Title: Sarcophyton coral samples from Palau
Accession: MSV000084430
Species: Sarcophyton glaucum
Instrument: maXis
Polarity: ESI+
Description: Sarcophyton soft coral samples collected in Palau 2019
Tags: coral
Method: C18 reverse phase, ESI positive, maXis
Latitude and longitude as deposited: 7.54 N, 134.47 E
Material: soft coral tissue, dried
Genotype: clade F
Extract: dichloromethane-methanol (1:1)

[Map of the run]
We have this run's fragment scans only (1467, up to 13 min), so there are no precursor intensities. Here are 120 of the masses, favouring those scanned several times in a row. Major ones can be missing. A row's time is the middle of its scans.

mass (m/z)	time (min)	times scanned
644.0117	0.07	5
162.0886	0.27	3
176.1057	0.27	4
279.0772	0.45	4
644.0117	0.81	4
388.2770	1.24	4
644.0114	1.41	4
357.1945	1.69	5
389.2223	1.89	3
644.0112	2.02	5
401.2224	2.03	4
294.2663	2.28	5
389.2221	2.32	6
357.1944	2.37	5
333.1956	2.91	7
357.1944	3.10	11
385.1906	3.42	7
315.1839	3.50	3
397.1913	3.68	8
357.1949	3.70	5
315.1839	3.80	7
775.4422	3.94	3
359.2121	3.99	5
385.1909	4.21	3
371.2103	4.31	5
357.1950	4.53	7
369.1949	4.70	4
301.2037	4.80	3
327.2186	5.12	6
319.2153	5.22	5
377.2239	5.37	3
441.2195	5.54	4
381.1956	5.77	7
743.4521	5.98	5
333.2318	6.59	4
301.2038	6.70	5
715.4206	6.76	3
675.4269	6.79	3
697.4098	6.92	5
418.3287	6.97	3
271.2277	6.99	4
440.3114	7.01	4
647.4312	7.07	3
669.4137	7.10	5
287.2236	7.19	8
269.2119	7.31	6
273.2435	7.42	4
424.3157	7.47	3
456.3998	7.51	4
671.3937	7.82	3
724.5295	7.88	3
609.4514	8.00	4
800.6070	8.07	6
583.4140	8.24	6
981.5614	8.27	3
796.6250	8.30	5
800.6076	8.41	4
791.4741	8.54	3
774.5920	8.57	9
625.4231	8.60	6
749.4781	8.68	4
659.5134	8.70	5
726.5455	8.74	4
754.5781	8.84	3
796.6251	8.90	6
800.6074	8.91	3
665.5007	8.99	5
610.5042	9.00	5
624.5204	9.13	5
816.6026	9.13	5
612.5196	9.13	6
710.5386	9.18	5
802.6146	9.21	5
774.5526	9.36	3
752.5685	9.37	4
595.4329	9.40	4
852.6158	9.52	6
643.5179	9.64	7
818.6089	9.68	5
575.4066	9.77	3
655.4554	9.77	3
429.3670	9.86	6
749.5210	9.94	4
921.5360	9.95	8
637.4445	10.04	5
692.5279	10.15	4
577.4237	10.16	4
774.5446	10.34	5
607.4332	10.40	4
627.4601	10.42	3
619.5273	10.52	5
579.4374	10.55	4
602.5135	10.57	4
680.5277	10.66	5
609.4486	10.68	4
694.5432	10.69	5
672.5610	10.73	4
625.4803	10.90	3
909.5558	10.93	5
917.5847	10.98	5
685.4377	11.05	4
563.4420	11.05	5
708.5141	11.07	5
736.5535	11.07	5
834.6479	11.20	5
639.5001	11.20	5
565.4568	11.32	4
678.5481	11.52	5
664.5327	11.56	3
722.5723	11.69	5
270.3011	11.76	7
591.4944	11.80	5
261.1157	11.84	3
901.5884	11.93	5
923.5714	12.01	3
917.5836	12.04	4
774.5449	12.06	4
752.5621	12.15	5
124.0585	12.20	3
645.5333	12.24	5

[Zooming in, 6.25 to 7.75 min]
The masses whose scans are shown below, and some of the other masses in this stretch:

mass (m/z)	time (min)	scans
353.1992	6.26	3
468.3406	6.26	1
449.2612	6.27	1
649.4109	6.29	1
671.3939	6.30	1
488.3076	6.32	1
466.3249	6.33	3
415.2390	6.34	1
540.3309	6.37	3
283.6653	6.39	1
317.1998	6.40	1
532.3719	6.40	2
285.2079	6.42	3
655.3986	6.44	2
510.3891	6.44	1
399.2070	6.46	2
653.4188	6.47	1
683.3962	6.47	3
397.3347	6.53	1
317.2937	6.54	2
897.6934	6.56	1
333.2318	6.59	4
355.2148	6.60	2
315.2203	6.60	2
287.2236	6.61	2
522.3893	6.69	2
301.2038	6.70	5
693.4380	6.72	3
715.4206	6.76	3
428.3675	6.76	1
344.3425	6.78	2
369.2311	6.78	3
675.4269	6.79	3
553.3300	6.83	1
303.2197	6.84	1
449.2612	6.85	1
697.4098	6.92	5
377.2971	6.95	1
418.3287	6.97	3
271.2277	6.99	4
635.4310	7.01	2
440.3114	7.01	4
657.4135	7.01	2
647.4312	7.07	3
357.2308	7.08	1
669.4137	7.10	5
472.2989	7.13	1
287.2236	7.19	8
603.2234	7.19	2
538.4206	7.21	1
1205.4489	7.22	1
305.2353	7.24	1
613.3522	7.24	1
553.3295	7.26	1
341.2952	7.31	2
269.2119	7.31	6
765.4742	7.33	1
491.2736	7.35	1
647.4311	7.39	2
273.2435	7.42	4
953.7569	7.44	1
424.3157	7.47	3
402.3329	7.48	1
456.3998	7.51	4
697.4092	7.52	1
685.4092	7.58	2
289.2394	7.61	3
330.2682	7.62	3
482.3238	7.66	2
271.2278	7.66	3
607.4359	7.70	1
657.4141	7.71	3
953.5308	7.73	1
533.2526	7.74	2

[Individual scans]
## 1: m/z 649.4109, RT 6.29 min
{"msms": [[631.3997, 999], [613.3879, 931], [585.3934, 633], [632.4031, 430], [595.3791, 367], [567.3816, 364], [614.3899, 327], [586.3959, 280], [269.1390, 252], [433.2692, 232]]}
Tentative composition C40H57O7+.

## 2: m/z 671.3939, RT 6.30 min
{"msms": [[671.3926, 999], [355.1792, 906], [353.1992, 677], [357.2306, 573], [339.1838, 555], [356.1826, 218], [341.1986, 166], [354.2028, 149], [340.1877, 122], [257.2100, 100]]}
Tentative composition C40H56NaO7+. Another ion of the same compound would help confirm this.

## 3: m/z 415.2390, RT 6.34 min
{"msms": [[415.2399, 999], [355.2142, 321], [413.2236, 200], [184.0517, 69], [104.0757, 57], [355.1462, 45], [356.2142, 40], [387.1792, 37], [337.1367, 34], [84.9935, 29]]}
Tentative composition C27H31N2O2+.

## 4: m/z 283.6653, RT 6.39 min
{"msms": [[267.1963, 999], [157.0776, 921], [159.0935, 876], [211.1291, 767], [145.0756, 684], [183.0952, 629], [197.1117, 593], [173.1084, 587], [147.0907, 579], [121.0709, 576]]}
Not annotated.

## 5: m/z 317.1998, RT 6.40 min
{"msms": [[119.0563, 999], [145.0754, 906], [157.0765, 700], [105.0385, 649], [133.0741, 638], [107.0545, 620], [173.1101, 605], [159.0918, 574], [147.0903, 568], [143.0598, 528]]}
By mass alone: 159.0918 C10H11N2+, 157.0765 C10H9N2+, 143.0598 C9H7N2+. Commonly read as 159.0918 (tryptophan immonium), though other structures fit.

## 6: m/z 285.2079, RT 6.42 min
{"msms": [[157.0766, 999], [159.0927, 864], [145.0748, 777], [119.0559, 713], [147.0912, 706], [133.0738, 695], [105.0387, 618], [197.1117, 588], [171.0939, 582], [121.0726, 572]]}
By mass alone: 157.0766 C10H9N2+, 147.0912 C9H11N2+.

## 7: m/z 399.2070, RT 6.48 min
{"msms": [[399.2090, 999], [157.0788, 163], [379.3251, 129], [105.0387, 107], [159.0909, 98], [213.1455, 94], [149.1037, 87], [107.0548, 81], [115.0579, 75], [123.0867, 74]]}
No annotation.

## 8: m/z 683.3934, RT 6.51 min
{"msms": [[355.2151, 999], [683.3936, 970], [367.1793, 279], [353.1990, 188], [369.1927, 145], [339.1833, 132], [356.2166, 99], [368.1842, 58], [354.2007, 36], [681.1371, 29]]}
Unassigned.

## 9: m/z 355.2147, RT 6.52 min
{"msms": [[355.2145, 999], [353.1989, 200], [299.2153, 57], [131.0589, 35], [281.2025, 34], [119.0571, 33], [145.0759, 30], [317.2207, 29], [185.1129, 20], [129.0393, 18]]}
By mass alone: 145.0759 C9H9N2+.

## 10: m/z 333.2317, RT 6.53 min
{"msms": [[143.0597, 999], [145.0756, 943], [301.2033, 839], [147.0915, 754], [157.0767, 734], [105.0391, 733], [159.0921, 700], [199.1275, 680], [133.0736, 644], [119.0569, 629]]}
By mass alone: 159.0921 C10H11N2+, 147.0915 C9H11N2+, 145.0756 C9H9N2+. Commonly read as 159.0921 (tryptophan immonium), though other structures fit.

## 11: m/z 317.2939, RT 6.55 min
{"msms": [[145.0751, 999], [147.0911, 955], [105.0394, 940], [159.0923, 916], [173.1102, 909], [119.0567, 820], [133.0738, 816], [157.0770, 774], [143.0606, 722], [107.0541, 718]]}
By mass alone: 147.0911 C9H11N2+.

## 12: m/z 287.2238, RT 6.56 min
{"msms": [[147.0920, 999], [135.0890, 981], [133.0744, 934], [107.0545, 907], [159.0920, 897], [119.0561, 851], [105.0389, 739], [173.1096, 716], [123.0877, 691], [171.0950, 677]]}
By mass alone: 159.0920 C10H11N2+, 147.0920 C9H11N2+. Commonly read as 159.0920 (tryptophan immonium), though other structures fit.

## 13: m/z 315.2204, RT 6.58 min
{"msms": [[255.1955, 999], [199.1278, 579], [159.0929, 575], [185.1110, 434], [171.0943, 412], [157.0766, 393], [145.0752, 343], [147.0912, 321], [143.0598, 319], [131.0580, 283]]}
By mass alone: 157.0766 C10H9N2+.

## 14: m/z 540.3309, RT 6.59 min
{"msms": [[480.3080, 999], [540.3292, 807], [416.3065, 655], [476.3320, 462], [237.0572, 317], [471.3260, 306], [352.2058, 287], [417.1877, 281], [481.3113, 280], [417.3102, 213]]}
Tentative composition C30H47NNaO6+.

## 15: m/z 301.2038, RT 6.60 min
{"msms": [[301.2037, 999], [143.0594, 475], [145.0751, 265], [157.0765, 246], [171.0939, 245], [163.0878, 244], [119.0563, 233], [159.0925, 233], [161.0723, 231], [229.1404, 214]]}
By mass alone: 157.0765 C10H9N2+.

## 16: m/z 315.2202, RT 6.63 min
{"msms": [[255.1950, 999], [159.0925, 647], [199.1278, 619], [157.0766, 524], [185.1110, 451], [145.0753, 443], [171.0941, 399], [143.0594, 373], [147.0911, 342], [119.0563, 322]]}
By mass alone: 157.0766 C10H9N2+.

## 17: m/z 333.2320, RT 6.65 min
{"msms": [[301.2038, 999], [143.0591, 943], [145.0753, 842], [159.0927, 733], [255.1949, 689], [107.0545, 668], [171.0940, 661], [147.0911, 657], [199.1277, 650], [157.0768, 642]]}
By mass alone: 147.0911 C9H11N2+.

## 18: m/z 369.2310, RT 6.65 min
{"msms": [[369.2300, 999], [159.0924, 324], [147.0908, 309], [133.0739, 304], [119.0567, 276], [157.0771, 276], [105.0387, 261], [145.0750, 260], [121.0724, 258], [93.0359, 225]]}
No annotation.

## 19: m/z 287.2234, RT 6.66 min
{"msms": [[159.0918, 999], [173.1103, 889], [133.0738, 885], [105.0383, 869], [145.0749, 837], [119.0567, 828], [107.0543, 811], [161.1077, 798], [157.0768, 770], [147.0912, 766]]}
By mass alone: 161.1077 C10H13N2+, 159.0918 C10H11N2+, 147.0912 C9H11N2+. Commonly read as 159.0918 (tryptophan immonium), though other structures fit.

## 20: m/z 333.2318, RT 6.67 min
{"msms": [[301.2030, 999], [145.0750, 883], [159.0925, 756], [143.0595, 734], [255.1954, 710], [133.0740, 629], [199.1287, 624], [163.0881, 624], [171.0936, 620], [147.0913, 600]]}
By mass alone: 147.0913 C9H11N2+.

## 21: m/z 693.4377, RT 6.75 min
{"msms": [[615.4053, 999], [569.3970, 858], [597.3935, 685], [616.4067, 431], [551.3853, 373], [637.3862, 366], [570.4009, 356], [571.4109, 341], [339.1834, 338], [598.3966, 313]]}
Tentative composition C42H61O8+.

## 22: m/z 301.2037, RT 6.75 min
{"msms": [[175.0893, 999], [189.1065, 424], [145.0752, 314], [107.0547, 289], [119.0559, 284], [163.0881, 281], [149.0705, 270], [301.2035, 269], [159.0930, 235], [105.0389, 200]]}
Unknown.

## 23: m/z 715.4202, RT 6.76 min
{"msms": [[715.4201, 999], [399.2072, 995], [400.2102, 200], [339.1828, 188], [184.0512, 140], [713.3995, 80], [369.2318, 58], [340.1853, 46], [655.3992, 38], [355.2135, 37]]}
Tentative composition C42H60NaO8+. Another ion of the same compound would help confirm this.

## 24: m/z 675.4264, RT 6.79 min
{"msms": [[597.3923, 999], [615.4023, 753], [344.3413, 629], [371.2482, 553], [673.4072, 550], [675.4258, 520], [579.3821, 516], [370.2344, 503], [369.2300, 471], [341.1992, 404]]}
Tentative composition C42H59O7+. This scan alone may not settle the call.

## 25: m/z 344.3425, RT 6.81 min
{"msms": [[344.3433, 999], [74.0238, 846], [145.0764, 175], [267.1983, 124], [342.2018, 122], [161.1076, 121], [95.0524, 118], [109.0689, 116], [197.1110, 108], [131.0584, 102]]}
By mass alone: 74.0238 C2H4NO2+.

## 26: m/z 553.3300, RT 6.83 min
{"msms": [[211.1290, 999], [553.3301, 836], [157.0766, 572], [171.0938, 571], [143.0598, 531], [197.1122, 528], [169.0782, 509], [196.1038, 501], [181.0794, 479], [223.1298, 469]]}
By mass alone: 157.0766 C10H9N2+, 143.0598 C9H7N2+.

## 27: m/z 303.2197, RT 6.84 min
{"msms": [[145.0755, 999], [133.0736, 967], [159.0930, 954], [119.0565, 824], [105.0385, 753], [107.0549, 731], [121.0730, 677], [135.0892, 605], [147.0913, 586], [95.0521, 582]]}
Unknown.

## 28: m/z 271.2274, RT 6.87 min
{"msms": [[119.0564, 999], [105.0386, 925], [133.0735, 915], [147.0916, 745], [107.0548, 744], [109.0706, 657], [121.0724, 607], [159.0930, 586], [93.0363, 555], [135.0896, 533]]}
Not annotated.

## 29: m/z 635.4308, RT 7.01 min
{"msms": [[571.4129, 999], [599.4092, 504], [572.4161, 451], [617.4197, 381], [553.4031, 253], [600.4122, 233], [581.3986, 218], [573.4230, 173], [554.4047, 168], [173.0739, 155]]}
Mass differences fit H2O to 617.4197, 2 H2O to 599.4092, 3 H2O to 581.3986, CH2O2 + H2O to 571.4129.

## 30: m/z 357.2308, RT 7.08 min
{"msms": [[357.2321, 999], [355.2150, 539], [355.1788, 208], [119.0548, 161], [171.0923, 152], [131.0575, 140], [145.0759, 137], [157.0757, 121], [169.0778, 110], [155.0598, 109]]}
By mass alone: 171.0923 C11H11N2+, 157.0757 C10H9N2+, 145.0759 C9H9N2+.

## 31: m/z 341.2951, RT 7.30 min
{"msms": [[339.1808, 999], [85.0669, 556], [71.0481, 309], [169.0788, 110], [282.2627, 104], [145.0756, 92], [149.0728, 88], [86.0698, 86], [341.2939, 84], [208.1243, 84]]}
By mass alone: 145.0756 C9H9N2+.

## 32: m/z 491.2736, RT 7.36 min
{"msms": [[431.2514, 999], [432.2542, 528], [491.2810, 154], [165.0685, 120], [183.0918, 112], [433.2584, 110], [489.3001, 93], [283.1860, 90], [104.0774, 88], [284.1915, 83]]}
Mass differences fit C2H4O2 to 431.2514.

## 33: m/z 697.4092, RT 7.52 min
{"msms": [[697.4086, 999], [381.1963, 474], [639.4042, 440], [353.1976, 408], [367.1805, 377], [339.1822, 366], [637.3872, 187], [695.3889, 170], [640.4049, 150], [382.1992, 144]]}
Mass differences fit C2H4O2 to 637.3872.

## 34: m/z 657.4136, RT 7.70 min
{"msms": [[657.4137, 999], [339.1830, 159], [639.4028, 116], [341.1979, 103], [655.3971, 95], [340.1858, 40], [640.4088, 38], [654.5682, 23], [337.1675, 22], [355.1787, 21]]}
Mass differences fit H2O to 639.4028.

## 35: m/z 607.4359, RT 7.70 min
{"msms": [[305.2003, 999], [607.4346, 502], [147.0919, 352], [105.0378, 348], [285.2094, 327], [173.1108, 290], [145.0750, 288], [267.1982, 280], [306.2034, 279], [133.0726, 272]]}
By mass alone: 147.0919 C9H11N2+.

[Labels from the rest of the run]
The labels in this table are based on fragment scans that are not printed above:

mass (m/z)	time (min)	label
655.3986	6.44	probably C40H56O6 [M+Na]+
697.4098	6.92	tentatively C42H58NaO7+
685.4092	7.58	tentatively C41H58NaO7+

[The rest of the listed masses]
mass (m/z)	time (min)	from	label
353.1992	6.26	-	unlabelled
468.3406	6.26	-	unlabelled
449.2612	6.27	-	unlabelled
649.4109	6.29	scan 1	tentatively C40H57O7+
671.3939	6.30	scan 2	tentatively C40H56NaO7+
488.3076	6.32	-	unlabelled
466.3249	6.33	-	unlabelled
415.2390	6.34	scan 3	tentatively C27H31N2O2+
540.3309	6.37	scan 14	tentatively C30H47NNaO6+
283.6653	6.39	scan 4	unlabelled
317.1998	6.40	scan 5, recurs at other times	unlabelled (perhaps background, or a peak's tail)
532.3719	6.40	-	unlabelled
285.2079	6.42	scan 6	unlabelled
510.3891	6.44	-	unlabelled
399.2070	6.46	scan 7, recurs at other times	unlabelled (perhaps background, or a peak's tail)
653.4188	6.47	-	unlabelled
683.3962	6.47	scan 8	unlabelled
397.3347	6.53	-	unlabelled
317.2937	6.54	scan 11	unlabelled
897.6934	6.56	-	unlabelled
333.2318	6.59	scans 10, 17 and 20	unlabelled
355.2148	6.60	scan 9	unlabelled
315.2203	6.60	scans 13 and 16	unlabelled
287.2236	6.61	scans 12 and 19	unlabelled
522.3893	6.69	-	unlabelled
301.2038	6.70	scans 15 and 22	unlabelled
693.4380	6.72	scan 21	tentatively C42H61O8+
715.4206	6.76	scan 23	tentatively C42H60NaO8+
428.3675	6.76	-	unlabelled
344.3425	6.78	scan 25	unlabelled
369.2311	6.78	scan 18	unlabelled
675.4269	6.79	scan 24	tentatively C42H59O7+
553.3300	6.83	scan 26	unlabelled
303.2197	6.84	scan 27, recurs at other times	unlabelled (perhaps background, or a peak's tail)
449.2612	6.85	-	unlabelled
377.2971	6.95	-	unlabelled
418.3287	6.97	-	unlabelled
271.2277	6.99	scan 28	unlabelled
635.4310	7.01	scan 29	unlabelled
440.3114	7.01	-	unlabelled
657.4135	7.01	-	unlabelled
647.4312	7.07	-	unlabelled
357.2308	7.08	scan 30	unlabelled
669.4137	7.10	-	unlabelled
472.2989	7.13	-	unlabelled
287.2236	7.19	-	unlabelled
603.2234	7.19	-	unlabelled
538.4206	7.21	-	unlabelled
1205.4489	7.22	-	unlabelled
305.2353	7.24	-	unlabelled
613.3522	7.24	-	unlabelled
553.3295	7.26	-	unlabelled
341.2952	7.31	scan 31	unlabelled
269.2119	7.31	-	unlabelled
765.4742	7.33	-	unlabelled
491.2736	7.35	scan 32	unlabelled
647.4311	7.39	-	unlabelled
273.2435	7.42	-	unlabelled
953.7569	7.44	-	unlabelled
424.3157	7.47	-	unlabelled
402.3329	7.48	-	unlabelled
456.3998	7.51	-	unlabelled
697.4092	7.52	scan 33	unlabelled
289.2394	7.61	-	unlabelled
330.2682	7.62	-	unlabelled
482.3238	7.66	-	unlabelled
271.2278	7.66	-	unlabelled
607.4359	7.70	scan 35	unlabelled
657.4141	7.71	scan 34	unlabelled
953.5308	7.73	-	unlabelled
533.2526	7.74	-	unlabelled